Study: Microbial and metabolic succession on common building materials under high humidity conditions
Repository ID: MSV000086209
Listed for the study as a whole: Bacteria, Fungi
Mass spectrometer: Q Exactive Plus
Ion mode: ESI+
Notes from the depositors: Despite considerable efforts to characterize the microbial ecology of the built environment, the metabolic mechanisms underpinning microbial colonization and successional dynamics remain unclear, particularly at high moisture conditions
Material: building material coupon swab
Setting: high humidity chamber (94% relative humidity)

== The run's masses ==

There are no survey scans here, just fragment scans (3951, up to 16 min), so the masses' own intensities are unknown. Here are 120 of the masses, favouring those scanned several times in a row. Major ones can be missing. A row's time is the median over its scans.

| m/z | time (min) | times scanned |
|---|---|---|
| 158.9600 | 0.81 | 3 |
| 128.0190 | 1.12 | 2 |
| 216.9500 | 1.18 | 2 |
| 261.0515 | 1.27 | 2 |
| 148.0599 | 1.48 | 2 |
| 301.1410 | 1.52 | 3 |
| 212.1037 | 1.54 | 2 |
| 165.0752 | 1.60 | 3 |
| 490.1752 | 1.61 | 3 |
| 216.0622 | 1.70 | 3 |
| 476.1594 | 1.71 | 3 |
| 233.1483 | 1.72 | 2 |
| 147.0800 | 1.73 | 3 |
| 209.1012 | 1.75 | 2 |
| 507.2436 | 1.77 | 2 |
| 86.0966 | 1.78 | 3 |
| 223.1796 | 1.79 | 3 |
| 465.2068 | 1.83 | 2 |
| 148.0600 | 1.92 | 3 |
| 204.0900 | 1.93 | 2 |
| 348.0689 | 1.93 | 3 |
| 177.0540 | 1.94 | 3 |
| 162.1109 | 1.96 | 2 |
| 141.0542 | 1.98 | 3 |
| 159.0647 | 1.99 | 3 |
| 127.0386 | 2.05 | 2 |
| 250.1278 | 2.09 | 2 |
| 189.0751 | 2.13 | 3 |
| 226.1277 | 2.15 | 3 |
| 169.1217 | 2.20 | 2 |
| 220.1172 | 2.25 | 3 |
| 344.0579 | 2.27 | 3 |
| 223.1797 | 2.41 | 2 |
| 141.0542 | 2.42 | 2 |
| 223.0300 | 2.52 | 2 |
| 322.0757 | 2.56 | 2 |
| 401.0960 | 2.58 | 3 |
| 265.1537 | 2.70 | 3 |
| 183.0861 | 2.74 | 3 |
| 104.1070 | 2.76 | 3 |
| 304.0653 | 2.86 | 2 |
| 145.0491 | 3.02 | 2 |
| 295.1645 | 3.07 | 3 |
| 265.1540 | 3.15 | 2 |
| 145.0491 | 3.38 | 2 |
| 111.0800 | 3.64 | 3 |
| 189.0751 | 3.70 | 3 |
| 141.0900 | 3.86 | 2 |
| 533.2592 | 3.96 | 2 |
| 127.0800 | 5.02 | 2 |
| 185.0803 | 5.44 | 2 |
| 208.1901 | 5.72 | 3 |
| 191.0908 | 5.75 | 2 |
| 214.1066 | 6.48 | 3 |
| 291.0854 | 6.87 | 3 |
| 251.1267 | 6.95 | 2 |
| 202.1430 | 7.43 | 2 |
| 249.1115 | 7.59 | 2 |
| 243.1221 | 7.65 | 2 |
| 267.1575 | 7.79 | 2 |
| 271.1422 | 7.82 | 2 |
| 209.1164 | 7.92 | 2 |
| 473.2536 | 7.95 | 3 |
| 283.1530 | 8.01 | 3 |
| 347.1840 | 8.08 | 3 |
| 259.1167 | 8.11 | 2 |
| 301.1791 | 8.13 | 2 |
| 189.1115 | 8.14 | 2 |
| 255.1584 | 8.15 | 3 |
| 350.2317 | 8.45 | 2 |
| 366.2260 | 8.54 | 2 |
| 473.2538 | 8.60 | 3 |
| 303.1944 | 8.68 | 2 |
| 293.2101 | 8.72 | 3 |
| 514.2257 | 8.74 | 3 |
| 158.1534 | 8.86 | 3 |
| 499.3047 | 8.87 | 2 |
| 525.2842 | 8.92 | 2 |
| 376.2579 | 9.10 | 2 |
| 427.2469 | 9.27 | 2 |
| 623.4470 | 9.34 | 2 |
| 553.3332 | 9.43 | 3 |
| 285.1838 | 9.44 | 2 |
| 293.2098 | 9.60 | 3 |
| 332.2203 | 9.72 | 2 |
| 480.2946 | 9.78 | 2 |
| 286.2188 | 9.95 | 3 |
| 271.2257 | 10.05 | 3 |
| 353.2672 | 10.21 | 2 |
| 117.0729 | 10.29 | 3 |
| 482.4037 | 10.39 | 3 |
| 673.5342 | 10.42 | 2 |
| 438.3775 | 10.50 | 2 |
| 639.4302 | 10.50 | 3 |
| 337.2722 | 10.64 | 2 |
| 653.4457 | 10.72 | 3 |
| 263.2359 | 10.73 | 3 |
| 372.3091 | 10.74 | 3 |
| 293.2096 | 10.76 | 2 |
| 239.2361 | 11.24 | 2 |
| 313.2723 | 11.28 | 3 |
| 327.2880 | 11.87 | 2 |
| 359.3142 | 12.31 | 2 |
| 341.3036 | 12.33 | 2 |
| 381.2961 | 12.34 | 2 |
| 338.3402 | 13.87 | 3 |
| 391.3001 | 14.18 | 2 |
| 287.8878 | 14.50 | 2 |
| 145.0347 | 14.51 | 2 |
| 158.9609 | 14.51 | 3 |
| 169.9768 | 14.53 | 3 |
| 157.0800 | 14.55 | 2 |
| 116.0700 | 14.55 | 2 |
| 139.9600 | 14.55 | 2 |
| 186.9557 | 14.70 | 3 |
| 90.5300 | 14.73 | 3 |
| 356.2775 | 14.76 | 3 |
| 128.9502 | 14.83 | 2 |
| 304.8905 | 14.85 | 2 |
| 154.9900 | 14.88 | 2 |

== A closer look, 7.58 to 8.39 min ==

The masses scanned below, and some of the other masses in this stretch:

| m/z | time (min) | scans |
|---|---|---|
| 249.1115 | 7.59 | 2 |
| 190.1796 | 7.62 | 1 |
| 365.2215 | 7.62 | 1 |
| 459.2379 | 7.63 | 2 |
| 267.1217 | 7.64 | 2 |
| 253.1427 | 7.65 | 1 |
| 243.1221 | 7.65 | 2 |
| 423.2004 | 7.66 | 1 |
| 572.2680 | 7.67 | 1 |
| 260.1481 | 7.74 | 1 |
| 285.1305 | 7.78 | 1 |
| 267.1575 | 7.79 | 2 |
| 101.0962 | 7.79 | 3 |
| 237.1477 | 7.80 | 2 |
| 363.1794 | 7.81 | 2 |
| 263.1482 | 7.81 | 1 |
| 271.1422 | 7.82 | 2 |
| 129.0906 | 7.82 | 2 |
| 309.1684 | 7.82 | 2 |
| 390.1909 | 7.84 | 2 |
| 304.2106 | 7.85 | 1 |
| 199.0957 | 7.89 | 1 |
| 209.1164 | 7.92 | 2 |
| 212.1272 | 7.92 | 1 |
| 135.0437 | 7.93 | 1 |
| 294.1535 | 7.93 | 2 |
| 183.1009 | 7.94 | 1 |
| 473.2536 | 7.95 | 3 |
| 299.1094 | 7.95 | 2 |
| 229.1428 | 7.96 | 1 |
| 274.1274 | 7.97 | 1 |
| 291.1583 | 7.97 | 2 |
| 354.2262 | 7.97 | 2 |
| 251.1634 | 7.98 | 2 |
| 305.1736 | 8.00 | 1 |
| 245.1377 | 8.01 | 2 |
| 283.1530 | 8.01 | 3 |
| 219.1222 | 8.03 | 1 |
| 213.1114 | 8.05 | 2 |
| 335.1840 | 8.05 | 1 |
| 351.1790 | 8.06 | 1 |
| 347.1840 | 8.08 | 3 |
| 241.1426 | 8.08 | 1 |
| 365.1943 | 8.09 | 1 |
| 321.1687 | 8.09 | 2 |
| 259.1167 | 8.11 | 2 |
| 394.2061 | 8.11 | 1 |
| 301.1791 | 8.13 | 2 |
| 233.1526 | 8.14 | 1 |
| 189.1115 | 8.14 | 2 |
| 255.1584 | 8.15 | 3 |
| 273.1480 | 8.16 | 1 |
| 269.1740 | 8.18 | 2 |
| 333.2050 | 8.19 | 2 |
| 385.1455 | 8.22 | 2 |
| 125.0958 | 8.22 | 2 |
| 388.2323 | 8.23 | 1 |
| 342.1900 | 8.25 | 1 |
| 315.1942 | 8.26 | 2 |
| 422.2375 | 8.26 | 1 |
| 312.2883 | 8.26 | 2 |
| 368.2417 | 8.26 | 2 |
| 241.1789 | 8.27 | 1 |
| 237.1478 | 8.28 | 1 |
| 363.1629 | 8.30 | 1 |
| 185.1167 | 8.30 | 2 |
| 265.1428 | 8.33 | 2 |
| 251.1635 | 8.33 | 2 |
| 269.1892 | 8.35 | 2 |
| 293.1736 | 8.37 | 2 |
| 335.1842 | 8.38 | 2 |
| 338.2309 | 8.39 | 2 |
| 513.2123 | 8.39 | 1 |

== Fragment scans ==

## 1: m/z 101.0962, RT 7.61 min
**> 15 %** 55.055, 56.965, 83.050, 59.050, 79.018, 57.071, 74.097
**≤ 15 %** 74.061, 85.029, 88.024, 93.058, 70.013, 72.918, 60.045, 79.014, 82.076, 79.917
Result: Tentative composition C6H13O+. This scan alone may not settle the call.

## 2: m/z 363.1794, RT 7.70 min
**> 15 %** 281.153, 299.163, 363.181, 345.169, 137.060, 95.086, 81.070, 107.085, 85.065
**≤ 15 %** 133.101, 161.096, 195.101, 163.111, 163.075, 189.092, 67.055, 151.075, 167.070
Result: Likely formula C20H26O6 ([M+H]+, ion C20H27O6+). (p = 0.84).
Peaks: m/z 67.055 C5H7+ | m/z 81.070 C6H9+ | m/z 85.065 C5H9O+ | m/z 95.086 C7H11+ | m/z 107.085 C8H11+ | m/z 133.101 C10H13+ | m/z 137.060 C8H9O2+ | m/z 151.075 C9H11O2+ | m/z 161.096 C11H13O+ | m/z 163.075 C10H11O2+ | m/z 163.111 C11H15O+ | m/z 167.070 C9H11O3+ (loss of C11H16O3) | m/z 189.092 C12H13O2+ (loss of C8H14O4) | m/z 195.101 C11H15O3+ (loss of C9H12O3) | m/z 281.153 C19H21O2+ | m/z 299.163 C19H23O3+ (loss of CH2O2 + H2O) | m/z 345.169 C20H25O5+ (loss of H2O) | m/z 363.181 C20H27O6+ precursor

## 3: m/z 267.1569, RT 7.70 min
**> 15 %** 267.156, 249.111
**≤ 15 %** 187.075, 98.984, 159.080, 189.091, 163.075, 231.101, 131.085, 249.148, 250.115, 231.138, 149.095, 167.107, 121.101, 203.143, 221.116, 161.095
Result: Losses from the precursor: H2O to 249.148. By mass alone: 131.085 C10H11+, 121.101 C9H13+. No formula scored well. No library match.

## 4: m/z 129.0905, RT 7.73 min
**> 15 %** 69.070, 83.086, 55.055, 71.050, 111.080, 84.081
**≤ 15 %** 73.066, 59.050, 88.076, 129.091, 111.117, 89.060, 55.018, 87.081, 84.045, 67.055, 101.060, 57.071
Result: Losses from the precursor: H2O to 111.080, CH2O2 to 83.086, C2H4O2 to 69.070. By mass alone: 111.080 C7H11O+, 101.060 C5H9O2+, 89.060 C4H9O2+, 88.076 C4H10NO+, 87.081 C5H11O+, 84.081 C5H10N+, 84.045 C4H6NO+, 83.086 C6H11+, 71.050 C4H7O+, 69.070 C5H9+, 67.055 C5H7+, 59.050 C3H7O+, 55.018 C3H3O+. No formula scored well. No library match.

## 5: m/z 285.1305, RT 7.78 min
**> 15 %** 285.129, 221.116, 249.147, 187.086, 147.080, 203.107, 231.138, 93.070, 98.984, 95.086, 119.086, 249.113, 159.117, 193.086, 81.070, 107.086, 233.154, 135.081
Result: Ion formula C12H22NaO6+; adduct and structure open. This ion alone may not settle the call. (p = 0.92).
Peaks: m/z 81.070 C6H9+ | m/z 93.070 C7H9+ | m/z 95.086 C7H11+ (loss of C5H11NaO6) | m/z 107.086 C8H11+ | m/z 119.086 C9H11+ | m/z 135.081 C9H11O+ | m/z 147.080 C10H11O+ | m/z 193.086 C11H13O3+ | m/z 285.129 C12H22NaO6+ precursor

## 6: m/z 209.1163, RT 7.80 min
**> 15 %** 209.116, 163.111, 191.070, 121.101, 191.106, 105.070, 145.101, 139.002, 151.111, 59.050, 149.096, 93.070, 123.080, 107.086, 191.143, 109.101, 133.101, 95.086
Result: Likely formula C12H16O3 ([M+H]+, ion C12H17O3+). (p = 0.84).
Peaks: m/z 59.050 C3H7O+ (loss of C9H10O2) | m/z 93.070 C7H9+ (loss of C5H8O3) | m/z 95.086 C7H11+ (loss of C5H6O3) | m/z 105.070 C8H9+ (loss of C4H8O3) | m/z 107.086 C8H11+ (loss of C4H6O3) | m/z 109.101 C8H13+ (loss of C4H4O3) | m/z 121.101 C9H13+ (loss of C3H4O3) | m/z 123.080 C8H11O+ (loss of C4H6O2) | m/z 133.101 C10H13+ (loss of C2H4O3) | m/z 145.101 C11H13+ (loss of CH2O2 + H2O) | m/z 149.096 C10H13O+ (loss of C2H4O2) | m/z 151.111 C10H15O+ (loss of C2H2O2) | m/z 163.111 C11H15O+ (loss of CH2O2) | m/z 191.106 C12H15O2+ (loss of H2O) | m/z 209.116 C12H17O3+ precursor

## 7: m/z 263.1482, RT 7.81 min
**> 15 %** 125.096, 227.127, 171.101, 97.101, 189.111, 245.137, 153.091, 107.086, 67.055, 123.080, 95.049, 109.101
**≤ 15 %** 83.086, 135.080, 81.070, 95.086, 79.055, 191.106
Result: Level 3: C12H22O6 | [M+H]+ | MG 9:1;O2 or isomer. Class: monoacylglycerol.
Peaks: m/z 67.055 C5H7+ (loss of C7H16O6) | m/z 79.055 C6H7+ | m/z 81.070 C6H9+ (loss of C6H14O6) | m/z 83.086 C6H11+ (loss of C6H12O6) | m/z 95.086 C7H11+ (loss of C5H12O6) | m/z 97.101 C7H13+ (loss of C5H10O6) | m/z 107.086 C8H11+ | m/z 109.101 C8H13+ (loss of C4H10O6) | m/z 125.096 C8H13O+ (loss of C4H10O5) | m/z 135.080 C9H11O+ | m/z 153.091 C9H13O2+ | m/z 171.101 C9H15O3+ (loss of C3H8O3) | m/z 189.111 C9H17O4+ (loss of C3H6O2) | m/z 227.127 C12H19O4+ (loss of 2 H2O) | m/z 245.137 C12H21O5+ (loss of H2O)

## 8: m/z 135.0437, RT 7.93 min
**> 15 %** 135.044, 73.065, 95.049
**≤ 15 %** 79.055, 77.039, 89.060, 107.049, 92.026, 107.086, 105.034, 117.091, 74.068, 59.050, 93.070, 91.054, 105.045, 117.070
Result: Ion formula C8H7O2+; adduct and structure open. (p = 1.00).
Peaks: m/z 77.039 C6H5+ (loss of C2H2O2) | m/z 79.055 C6H7+ (loss of C2O2) | m/z 105.034 C7H5O+ (loss of CH2O) | m/z 107.049 C7H7O+ (loss of CO) | m/z 135.044 C8H7O2+ precursor

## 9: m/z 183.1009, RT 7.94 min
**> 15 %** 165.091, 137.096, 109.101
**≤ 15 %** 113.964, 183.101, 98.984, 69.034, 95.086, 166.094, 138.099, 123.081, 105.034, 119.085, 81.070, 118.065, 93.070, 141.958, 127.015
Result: Ion formula C10H15O3+; adduct and structure open. (p = 1.00).
Peaks: m/z 69.034 C4H5O+ (loss of C6H10O2) | m/z 95.086 C7H11+ (loss of C3H4O3) | m/z 109.101 C8H13+ (loss of C2H2O3) | m/z 137.096 C9H13O+ (loss of CH2O2) | m/z 165.091 C10H13O2+ (loss of H2O) | m/z 183.101 C10H15O3+ precursor

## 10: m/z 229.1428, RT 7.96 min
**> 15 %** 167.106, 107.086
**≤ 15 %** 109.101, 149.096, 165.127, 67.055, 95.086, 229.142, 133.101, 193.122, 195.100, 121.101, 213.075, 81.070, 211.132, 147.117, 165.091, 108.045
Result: Likely formula C12H20O4 ([M+H]+, ion C12H21O4+). (p = 0.97).
Peaks: m/z 67.055 C5H7+ (loss of C7H14O4) | m/z 95.086 C7H11+ (loss of C5H10O4) | m/z 107.086 C8H11+ (loss of C4H10O4) | m/z 109.101 C8H13+ (loss of C4H8O4) | m/z 121.101 C9H13+ (loss of C3H8O4) | m/z 133.101 C10H13+ | m/z 149.096 C10H13O+ | m/z 165.127 C11H17O+ (loss of CH2O2 + H2O) | m/z 167.106 C10H15O2+ (loss of C2H6O2) | m/z 193.122 C12H17O2+ (loss of 2 H2O) | m/z 229.142 C12H21O4+ precursor

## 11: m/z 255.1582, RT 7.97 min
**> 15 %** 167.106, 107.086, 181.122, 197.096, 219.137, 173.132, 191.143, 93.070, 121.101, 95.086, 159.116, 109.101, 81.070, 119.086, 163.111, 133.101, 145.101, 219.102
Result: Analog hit: Dihydroartemisinin | CC1CCC2C(C)C(O)OC3OC4(C)CCC1C32OO4 | [M+H-H2O]+ | delta -12.0000 | -C. Ion formula C14H23O4+. The scaffold is a hypothesis.
Peaks: m/z 81.070 C6H9+ (loss of C8H14O4) | m/z 93.070 C7H9+ (loss of C7H14O4) | m/z 95.086 C7H11+ (loss of C7H12O4) | m/z 107.086 C8H11+ (loss of C6H12O4) | m/z 109.101 C8H13+ (loss of C6H10O4) | m/z 119.086 C9H11+ (loss of C5H12O4) | m/z 121.101 C9H13+ (loss of C5H10O4) | m/z 133.101 C10H13+ (loss of C4H10O4) | m/z 145.101 C11H13+ | m/z 159.116 C12H15+ | m/z 163.111 C11H15O+ (loss of C3H8O3) | m/z 173.132 C13H17+ | m/z 191.143 C13H19O+ (loss of CH2O2 + H2O) | m/z 219.137 C14H19O2+ (loss of 2 H2O)

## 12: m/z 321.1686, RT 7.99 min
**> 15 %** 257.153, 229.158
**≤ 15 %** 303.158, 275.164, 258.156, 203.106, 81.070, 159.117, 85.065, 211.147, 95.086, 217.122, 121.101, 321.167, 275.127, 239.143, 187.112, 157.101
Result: Likely formula C18H24O5 ([M+H]+, ion C18H25O5+). (p = 0.92).
Peaks: m/z 81.070 C6H9+ | m/z 85.065 C5H9O+ | m/z 95.086 C7H11+ | m/z 121.101 C9H13+ | m/z 157.101 C12H13+ (loss of C6H12O5) | m/z 159.117 C12H15+ (loss of C6H10O5) | m/z 187.112 C13H15O+ (loss of C5H10O4) | m/z 203.106 C13H15O2+ (loss of C5H10O3) | m/z 211.147 C16H19+ (loss of C2H6O5) | m/z 217.122 C14H17O2+ (loss of C4H8O3) | m/z 229.158 C16H21O+ (loss of C2H4O4) | m/z 239.143 C17H19O+ | m/z 257.153 C17H21O2+ (loss of CH2O2 + H2O) | m/z 275.127 C16H19O4+ (loss of C2H6O) | m/z 275.164 C17H23O3+ (loss of CH2O2) | m/z 303.158 C18H23O4+ (loss of H2O) | m/z 321.167 C18H25O5+ precursor

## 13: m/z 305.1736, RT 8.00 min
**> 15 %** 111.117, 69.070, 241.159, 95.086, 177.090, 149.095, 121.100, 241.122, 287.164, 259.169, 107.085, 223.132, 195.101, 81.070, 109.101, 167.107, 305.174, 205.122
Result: Ion formula C18H25O4+; adduct and structure open. (p = 0.99).
Peaks: m/z 69.070 C5H9+ | m/z 81.070 C6H9+ | m/z 95.086 C7H11+ | m/z 107.085 C8H11+ (loss of C10H14O4) | m/z 109.101 C8H13+ (loss of C10H12O4) | m/z 111.117 C8H15+ (loss of C10H10O4) | m/z 121.100 C9H13+ (loss of C9H12O4) | m/z 149.095 C10H13O+ (loss of C8H12O3) | m/z 167.107 C10H15O2+ (loss of C8H10O2) | m/z 195.101 C11H15O3+ (loss of C7H10O) | m/z 205.122 C13H17O2+ (loss of C5H8O2) | m/z 223.132 C13H19O3+ (loss of C5H6O) | m/z 241.122 C16H17O2+ | m/z 241.159 C17H21O+ (loss of CH2O2 + H2O) | m/z 259.169 C17H23O2+ (loss of CH2O2) | m/z 287.164 C18H23O3+ (loss of H2O) | m/z 305.174 C18H25O4+ precursor

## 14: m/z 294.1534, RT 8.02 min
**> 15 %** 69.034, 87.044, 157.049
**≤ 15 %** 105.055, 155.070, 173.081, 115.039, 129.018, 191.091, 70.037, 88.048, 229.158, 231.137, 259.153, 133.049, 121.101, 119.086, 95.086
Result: Likely formula C12H20O7 ([M+NH4]+, ion C12H24NO7+). (p = 0.99).
Chance of each structure for C12H20O7 [M+NH4]+: 3R-[3R-(3R-Hydroxybutyryloxy)-butyryloxy)buteric acid, CC(O)CC(=O)OC(C)CC(=O)OC(C)CC(=O)O, p=36% | 2-[3-(4-hydroxybutanoyloxy)butanoyloxy]butanoic acid, CCC(OC(=O)CC(C)OC(=O)CCCO)C(=O)O, p=11% | CCOC(=O)COC(=O)CC(C)OC(=O)CC(C)O, p=4% | not listed, p=49%
Peaks: m/z 69.034 C4H5O+ | m/z 87.044 C4H7O2+ | m/z 105.055 C4H9O3+ (loss of C8H15NO4) | m/z 155.070 C8H11O3+ | m/z 157.049 C7H9O4+ | m/z 173.081 C8H13O4+ (loss of C4H11NO3)

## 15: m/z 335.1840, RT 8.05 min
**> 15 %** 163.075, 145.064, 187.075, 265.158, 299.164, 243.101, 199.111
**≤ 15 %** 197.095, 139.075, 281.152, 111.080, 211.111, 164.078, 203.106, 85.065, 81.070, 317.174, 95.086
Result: Ion formula C19H27O5+; adduct and structure open. (p = 0.99).
Peaks: m/z 81.070 C6H9+ | m/z 85.065 C5H9O+ | m/z 95.086 C7H11+ | m/z 111.080 C7H11O+ | m/z 139.075 C8H11O2+ (loss of C11H16O3) | m/z 145.064 C10H9O+ (loss of C9H18O4) | m/z 163.075 C10H11O2+ (loss of C9H16O3) | m/z 187.075 C12H11O2+ (loss of C7H16O3) | m/z 199.111 C14H15O+ (loss of C5H12O4) | m/z 203.106 C13H15O2+ (loss of C6H12O3) | m/z 281.152 C19H21O2+ (loss of 3 H2O) | m/z 299.164 C19H23O3+ (loss of 2 H2O) | m/z 317.174 C19H25O4+ (loss of H2O)

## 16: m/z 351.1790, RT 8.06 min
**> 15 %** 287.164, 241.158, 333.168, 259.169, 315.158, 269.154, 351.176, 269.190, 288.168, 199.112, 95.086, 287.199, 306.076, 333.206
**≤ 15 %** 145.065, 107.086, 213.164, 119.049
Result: Likely formula C19H26O6 ([M+H]+, ion C19H27O6+). (p = 0.96).
Peaks: m/z 95.086 C7H11+ | m/z 107.086 C8H11+ | m/z 119.049 C8H7O+ | m/z 145.065 C10H9O+ | m/z 199.112 C14H15O+ (loss of C5H12O5) | m/z 213.164 C16H21+ (loss of C3H6O6) | m/z 241.158 C17H21O+ (loss of C2H6O5) | m/z 259.169 C17H23O2+ (loss of C2H4O4) | m/z 269.154 C18H21O2+ | m/z 287.164 C18H23O3+ (loss of CH2O2 + H2O) | m/z 315.158 C19H23O4+ (loss of 2 H2O) | m/z 333.168 C19H25O5+ (loss of H2O) | m/z 351.176 C19H27O6+ precursor

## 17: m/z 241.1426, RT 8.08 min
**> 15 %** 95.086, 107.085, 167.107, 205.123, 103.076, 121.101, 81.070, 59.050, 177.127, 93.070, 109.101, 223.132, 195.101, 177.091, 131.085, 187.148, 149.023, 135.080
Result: Likely formula C13H20O4 ([M+H]+, ion C13H21O4+). (p = 0.91).
Peaks: m/z 59.050 C3H7O+ (loss of C10H14O3) | m/z 81.070 C6H9+ (loss of C7H12O4) | m/z 93.070 C7H9+ (loss of C6H12O4) | m/z 95.086 C7H11+ (loss of C6H10O4) | m/z 103.076 C5H11O2+ (loss of C8H10O2) | m/z 107.085 C8H11+ (loss of C5H10O4) | m/z 109.101 C8H13+ (loss of C5H8O4) | m/z 121.101 C9H13+ (loss of C4H8O4) | m/z 131.085 C10H11+ | m/z 135.080 C9H11O+ (loss of C4H10O3) | m/z 167.107 C10H15O2+ (loss of C3H6O2) | m/z 177.091 C11H13O2+ | m/z 177.127 C12H17O+ (loss of CH2O2 + H2O) | m/z 195.101 C11H15O3+ (loss of C2H6O) | m/z 205.123 C13H17O2+ (loss of 2 H2O) | m/z 223.132 C13H19O3+ (loss of H2O)

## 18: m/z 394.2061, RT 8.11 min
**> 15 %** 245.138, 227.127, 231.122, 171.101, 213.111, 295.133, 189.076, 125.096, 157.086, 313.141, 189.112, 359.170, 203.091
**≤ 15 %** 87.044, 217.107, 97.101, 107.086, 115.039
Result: Losses from the precursor: H2O + NH3 to 359.170. Ranked ion formulas (unconfirmed): C17H32NO9+ 0.70. Top candidate: [M+NH4]+ of C17H28O9. If C17H32NO9+: assigned ions: 359.170 C17H27O8+, 245.138 C12H21O5+, 231.122 C11H19O5+, 227.127 C12H19O4+, 217.107 C10H17O5+, 203.091 C9H15O5+, 189.112 C9H17O4+, 189.076 C8H13O5+, 171.101 C9H15O3+, 157.086 C8H13O3+, 125.096 C8H13O+, 115.039 C5H7O3+, 107.086 C8H11+, 97.101 C7H13+, 87.044 C4H7O2+. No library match.

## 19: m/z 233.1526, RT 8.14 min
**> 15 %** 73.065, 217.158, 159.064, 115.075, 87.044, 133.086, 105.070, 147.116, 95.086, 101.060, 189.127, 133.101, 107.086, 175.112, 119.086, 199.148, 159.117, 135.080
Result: Ion formula C15H21O2+; adduct and structure open. (p = 0.98).
Peaks: m/z 73.065 C4H9O+ (loss of C11H12O) | m/z 87.044 C4H7O2+ (loss of C11H14) | m/z 95.086 C7H11+ (loss of C8H10O2) | m/z 101.060 C5H9O2+ (loss of C10H12) | m/z 105.070 C8H9+ (loss of C7H12O2) | m/z 107.086 C8H11+ (loss of C7H10O2) | m/z 115.075 C6H11O2+ (loss of C9H10) | m/z 119.086 C9H11+ (loss of C6H10O2) | m/z 133.101 C10H13+ (loss of C5H8O2) | m/z 135.080 C9H11O+ (loss of C6H10O) | m/z 147.116 C11H15+ (loss of C4H6O2) | m/z 159.117 C12H15+ (loss of C3H6O2) | m/z 175.112 C12H15O+ (loss of C3H6O) | m/z 189.127 C13H17O+ (loss of C2H4O)

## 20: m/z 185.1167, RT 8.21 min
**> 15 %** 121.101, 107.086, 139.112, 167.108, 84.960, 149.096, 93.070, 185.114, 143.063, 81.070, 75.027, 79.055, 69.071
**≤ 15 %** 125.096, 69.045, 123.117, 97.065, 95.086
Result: Ion formula C10H17O3+; adduct and structure open. (p = 0.99).
Peaks: m/z 69.071 C5H9+ (loss of C5H8O3) | m/z 79.055 C6H7+ (loss of C4H10O3) | m/z 81.070 C6H9+ (loss of C4H8O3) | m/z 93.070 C7H9+ (loss of C3H8O3) | m/z 95.086 C7H11+ (loss of C3H6O3) | m/z 97.065 C6H9O+ (loss of C4H8O2) | m/z 107.086 C8H11+ (loss of C2H6O3) | m/z 121.101 C9H13+ (loss of CH2O2 + H2O) | m/z 123.117 C9H15+ (loss of CH2O3) | m/z 125.096 C8H13O+ (loss of C2H4O2) | m/z 139.112 C9H15O+ (loss of CH2O2) | m/z 149.096 C10H13O+ (loss of 2 H2O)

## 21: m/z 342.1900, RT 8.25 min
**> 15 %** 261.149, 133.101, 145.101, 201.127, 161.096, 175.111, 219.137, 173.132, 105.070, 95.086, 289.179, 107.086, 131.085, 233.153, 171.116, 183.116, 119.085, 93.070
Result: Ion formula C17H28NO6+; adduct and structure open. (p = 0.98).
Peaks: m/z 93.070 C7H9+ | m/z 95.086 C7H11+ | m/z 105.070 C8H9+ | m/z 107.086 C8H11+ | m/z 119.085 C9H11+ | m/z 131.085 C10H11+ | m/z 133.101 C10H13+ | m/z 145.101 C11H13+ (loss of C6H15NO6) | m/z 161.096 C11H13O+ (loss of C6H15NO5) | m/z 171.116 C13H15+ | m/z 173.132 C13H17+ (loss of C4H11NO6) | m/z 175.111 C12H15O+ (loss of C5H13NO5) | m/z 183.116 C14H15+ | m/z 201.127 C14H17O+ | m/z 219.137 C14H19O2+ (loss of C3H9NO4) | m/z 233.153 C15H21O2+ (loss of C2H7NO4) | m/z 261.149 C16H21O3+

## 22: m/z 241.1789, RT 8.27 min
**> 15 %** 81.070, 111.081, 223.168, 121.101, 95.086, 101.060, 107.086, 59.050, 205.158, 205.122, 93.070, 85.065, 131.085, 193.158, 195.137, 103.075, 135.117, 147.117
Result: Ion formula C14H25O3+; adduct and structure open. (p = 0.99).
Chance of each structure for C14H26O4 [M+H-H2O]+: Tetradecanedioic acid, O=C(O)CCCCCCCCCCCCC(=O)O, p=11% | not listed, p=89%
Peaks: m/z 59.050 C3H7O+ (loss of C11H18O2) | m/z 81.070 C6H9+ (loss of C8H16O3) | m/z 85.065 C5H9O+ (loss of C9H16O2) | m/z 93.070 C7H9+ (loss of C7H16O3) | m/z 95.086 C7H11+ (loss of C7H14O3) | m/z 101.060 C5H9O2+ (loss of C9H16O) | m/z 103.075 C5H11O2+ (loss of C9H14O) | m/z 107.086 C8H11+ (loss of C6H14O3) | m/z 111.081 C7H11O+ (loss of C7H14O2) | m/z 121.101 C9H13+ (loss of C5H12O3) | m/z 131.085 C10H11+ | m/z 135.117 C10H15+ (loss of C4H10O3) | m/z 147.117 C11H15+ | m/z 193.158 C13H21O+ (loss of CH4O2) | m/z 195.137 C12H19O2+ (loss of C2H6O) | m/z 205.158 C14H21O+ (loss of 2 H2O)

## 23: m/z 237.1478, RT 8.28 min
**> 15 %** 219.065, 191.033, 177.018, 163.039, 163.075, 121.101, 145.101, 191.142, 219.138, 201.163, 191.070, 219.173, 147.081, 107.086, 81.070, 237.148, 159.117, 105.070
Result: Ion formula C14H21O3+; adduct and structure open.

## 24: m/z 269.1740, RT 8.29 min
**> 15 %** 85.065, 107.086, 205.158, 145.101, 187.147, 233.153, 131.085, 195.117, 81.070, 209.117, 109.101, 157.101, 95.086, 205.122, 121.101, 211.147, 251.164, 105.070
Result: Likely formula C15H24O4 ([M+H]+, ion C15H25O4+). (p = 0.79).
Peaks: m/z 81.070 C6H9+ (loss of C9H16O4) | m/z 85.065 C5H9O+ (loss of C10H16O3) | m/z 95.086 C7H11+ (loss of C8H14O4) | m/z 105.070 C8H9+ (loss of C7H16O4) | m/z 107.086 C8H11+ (loss of C7H14O4) | m/z 109.101 C8H13+ (loss of C7H12O4) | m/z 121.101 C9H13+ (loss of C6H12O4) | m/z 131.085 C10H11+ | m/z 145.101 C11H13+ | m/z 157.101 C12H13+ | m/z 187.147 C14H19+ | m/z 205.122 C13H17O2+ | m/z 205.158 C14H21O+ (loss of CH2O2 + H2O) | m/z 209.117 C12H17O3+ (loss of C3H8O) | m/z 233.153 C15H21O2+ (loss of 2 H2O) | m/z 251.164 C15H23O3+ (loss of H2O)

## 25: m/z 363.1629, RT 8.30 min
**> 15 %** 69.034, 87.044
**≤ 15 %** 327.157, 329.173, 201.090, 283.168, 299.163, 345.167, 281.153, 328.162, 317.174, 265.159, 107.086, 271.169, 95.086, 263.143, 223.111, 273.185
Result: Likely formula C16H26O9 ([M+H]+, ion C16H27O9+). (p = 0.91).
Chance of each structure for C16H26O9 [M+H]+: CC(O)CC(=O)OC(C)CC(=O)OC(C)CC(=O)OC(C)CC(=O)O, p=49% | not listed, p=51%
Peaks: m/z 69.034 C4H5O+ | m/z 87.044 C4H7O2+ | m/z 107.086 C8H11+ | m/z 201.090 C13H13O2+

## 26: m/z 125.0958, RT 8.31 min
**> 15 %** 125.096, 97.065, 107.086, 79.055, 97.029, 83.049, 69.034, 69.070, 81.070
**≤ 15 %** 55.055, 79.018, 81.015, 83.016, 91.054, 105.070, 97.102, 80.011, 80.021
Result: Ion formula C8H13O+; adduct and structure open. (p = 1.00).
Peaks: m/z 55.055 C4H7+ (loss of C4H6O) | m/z 69.034 C4H5O+ (loss of C4H8) | m/z 69.070 C5H9+ (loss of C3H4O) | m/z 79.055 C6H7+ (loss of C2H6O) | m/z 81.070 C6H9+ (loss of C2H4O) | m/z 83.049 C5H7O+ (loss of C3H6) | m/z 91.054 C7H7+ | m/z 97.065 C6H9O+ (loss of C2H4) | m/z 97.102 C7H13+ (loss of CO) | m/z 107.086 C8H11+ (loss of H2O) | m/z 125.096 C8H13O+ precursor

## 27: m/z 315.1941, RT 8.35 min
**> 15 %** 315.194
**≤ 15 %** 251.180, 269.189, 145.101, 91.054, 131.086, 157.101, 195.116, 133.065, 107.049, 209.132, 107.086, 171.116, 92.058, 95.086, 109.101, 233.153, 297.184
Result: Ion formula C20H27O3+; adduct and structure open. Possibly formed in the source. (p = 1.00).
Peaks: m/z 91.054 C7H7+ | m/z 95.086 C7H11+ | m/z 107.049 C7H7O+ | m/z 107.086 C8H11+ | m/z 109.101 C8H13+ | m/z 131.086 C10H11+ (loss of C10H16O3) | m/z 133.065 C9H9O+ (loss of C11H18O2) | m/z 145.101 C11H13+ (loss of C9H14O3) | m/z 157.101 C12H13+ (loss of C8H14O3) | m/z 171.116 C13H15+ (loss of C7H12O3) | m/z 195.116 C15H15+ (loss of C5H12O3) | m/z 209.132 C16H17+ (loss of C4H10O3) | m/z 233.153 C15H21O2+ (loss of C5H6O) | m/z 251.180 C19H23+ (loss of CH2O2 + H2O) | m/z 269.189 C19H25O+ (loss of CH2O2) | m/z 297.184 C20H25O2+ (loss of H2O) | m/z 315.194 C20H27O3+ precursor

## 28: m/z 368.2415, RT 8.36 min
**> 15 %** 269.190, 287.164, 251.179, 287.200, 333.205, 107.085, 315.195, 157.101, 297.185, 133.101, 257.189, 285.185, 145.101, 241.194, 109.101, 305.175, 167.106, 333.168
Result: Likely formula C20H30O5 ([M+NH4]+, ion C20H34NO5+). (p = 0.90).
Peaks: m/z 107.085 C8H11+ | m/z 109.101 C8H13+ | m/z 133.101 C10H13+ | m/z 145.101 C11H13+ | m/z 157.101 C12H13+ | m/z 167.106 C10H15O2+ | m/z 241.194 C18H25+ | m/z 251.179 C19H23+ | m/z 257.189 C18H25O+ | m/z 269.190 C19H25O+ | m/z 285.185 C19H25O2+ | m/z 287.164 C18H23O3+ | m/z 287.200 C19H27O2+ | m/z 297.185 C20H25O2+ | m/z 305.175 C18H25O4+ | m/z 315.195 C20H27O3+ (loss of 2 H2O + NH3) | m/z 333.205 C20H29O4+ (loss of H2O + NH3)

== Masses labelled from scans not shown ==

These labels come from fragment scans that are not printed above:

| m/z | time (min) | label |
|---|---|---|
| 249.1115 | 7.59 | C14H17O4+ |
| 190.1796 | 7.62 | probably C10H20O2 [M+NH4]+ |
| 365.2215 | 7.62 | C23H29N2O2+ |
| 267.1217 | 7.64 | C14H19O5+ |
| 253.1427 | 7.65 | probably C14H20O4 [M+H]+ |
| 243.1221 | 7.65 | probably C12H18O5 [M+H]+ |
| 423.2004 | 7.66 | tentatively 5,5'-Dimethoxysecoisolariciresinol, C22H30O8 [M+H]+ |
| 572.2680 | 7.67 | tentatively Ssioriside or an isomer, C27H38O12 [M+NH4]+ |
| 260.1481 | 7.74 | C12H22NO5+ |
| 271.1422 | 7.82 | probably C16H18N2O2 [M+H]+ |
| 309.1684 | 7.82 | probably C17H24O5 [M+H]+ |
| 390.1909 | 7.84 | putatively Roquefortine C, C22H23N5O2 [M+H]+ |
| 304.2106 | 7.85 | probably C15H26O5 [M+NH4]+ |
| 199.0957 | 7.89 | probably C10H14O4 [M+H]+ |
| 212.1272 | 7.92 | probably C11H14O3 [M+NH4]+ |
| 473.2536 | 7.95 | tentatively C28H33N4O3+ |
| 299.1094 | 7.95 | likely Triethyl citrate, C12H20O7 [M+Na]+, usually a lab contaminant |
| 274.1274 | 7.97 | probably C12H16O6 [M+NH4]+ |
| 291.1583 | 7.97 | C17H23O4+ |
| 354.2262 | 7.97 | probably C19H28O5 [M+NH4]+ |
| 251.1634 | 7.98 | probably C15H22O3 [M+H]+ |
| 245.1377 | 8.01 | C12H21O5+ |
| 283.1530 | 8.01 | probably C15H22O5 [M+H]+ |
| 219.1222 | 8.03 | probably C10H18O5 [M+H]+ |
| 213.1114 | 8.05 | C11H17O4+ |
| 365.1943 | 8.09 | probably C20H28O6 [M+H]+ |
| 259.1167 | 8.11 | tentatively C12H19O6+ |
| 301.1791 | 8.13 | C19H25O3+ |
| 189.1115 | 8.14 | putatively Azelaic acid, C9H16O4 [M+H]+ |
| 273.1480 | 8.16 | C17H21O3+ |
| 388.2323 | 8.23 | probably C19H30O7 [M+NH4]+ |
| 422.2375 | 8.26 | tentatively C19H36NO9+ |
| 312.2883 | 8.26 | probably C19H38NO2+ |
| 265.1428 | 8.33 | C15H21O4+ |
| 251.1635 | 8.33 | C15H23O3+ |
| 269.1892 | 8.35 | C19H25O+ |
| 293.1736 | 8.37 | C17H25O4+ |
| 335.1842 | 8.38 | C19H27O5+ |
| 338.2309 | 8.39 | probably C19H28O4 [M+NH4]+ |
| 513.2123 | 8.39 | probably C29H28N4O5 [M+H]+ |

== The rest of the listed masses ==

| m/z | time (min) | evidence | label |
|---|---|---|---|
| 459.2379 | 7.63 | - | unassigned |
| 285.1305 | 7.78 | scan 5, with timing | probably [M+Na]+ of the molecule that gives 263.1482 (tentatively MG 9:1;O2 or an isomer) |
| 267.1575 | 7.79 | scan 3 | unassigned |
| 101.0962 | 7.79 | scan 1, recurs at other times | tentatively C6H13O+ (perhaps background, or a peak's tail) |
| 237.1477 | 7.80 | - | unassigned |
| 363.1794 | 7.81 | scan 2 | probably C20H26O6 [M+H]+ |
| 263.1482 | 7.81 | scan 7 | tentatively MG 9:1;O2 or an isomer, C12H22O6 [M+H]+ |
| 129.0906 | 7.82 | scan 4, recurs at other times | unassigned (perhaps background, or a peak's tail) |
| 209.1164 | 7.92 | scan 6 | probably C12H16O3 [M+H]+ |
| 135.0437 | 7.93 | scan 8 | C8H7O2+ |
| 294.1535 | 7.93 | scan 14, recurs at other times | probably C12H20O7 [M+NH4]+ (perhaps background, or a peak's tail) |
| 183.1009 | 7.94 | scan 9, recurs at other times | C10H15O3+ (perhaps background, or a peak's tail) |
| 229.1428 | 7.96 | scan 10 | probably C12H20O4 [M+H]+ |
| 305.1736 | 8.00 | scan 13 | C18H25O4+ |
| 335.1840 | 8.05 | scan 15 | C19H27O5+ |
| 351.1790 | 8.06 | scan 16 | probably C19H26O6 [M+H]+ |
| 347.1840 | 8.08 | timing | probably [M+H-H2O]+ of the molecule that gives 365.1943 (C20H28O6) |
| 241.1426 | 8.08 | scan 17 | probably C13H20O4 [M+H]+ |
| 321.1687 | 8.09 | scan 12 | probably C18H24O5 [M+H]+ |
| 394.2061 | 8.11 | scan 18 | unassigned |
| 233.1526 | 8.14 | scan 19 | C15H21O2+ |
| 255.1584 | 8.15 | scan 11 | C14H23O4+ |
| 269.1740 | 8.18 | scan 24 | probably C15H24O4 [M+H]+ |
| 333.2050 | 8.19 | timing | probably [M+H-H2O]+ of the molecule that gives 368.2417 (C20H30O5) |
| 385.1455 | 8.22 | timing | probably [M+Na]+ of the molecule that gives 363.1629 (C16H26O9) |
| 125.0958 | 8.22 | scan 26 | C8H13O+ |
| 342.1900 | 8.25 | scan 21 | C17H28NO6+ |
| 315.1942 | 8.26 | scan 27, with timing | probably [M+H-2H2O]+ of the molecule that gives 368.2417 (C20H30O5) |
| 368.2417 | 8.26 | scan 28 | probably C20H30O5 [M+NH4]+ |
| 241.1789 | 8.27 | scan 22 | C14H25O3+ |
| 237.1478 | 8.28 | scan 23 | probably C14H21O3+ |
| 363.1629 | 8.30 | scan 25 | probably C16H26O9 [M+H]+ |
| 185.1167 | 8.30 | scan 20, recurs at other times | C10H17O3+ (perhaps background, or a peak's tail) |

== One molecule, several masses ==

- At 7.81 min, 2 masses probably come from one molecule, tentatively MG 9:1;O2 or an isomer (C12H22O6): 263.1482 [M+H]+ and 285.1305 [M+Na]+.
- At 8.09 min, 2 masses probably come from one molecule, C20H28O6: 365.1943 [M+H]+ and 347.1840 [M+H-H2O]+.
- At 8.26 min, 3 masses probably come from one molecule, C20H30O5: 368.2417 [M+NH4]+, 333.2050 [M+H-H2O]+ and 315.1942 [M+H-2H2O]+.
- At 8.30 min, 2 masses probably come from one molecule, C16H26O9: 363.1629 [M+H]+ and 385.1455 [M+Na]+.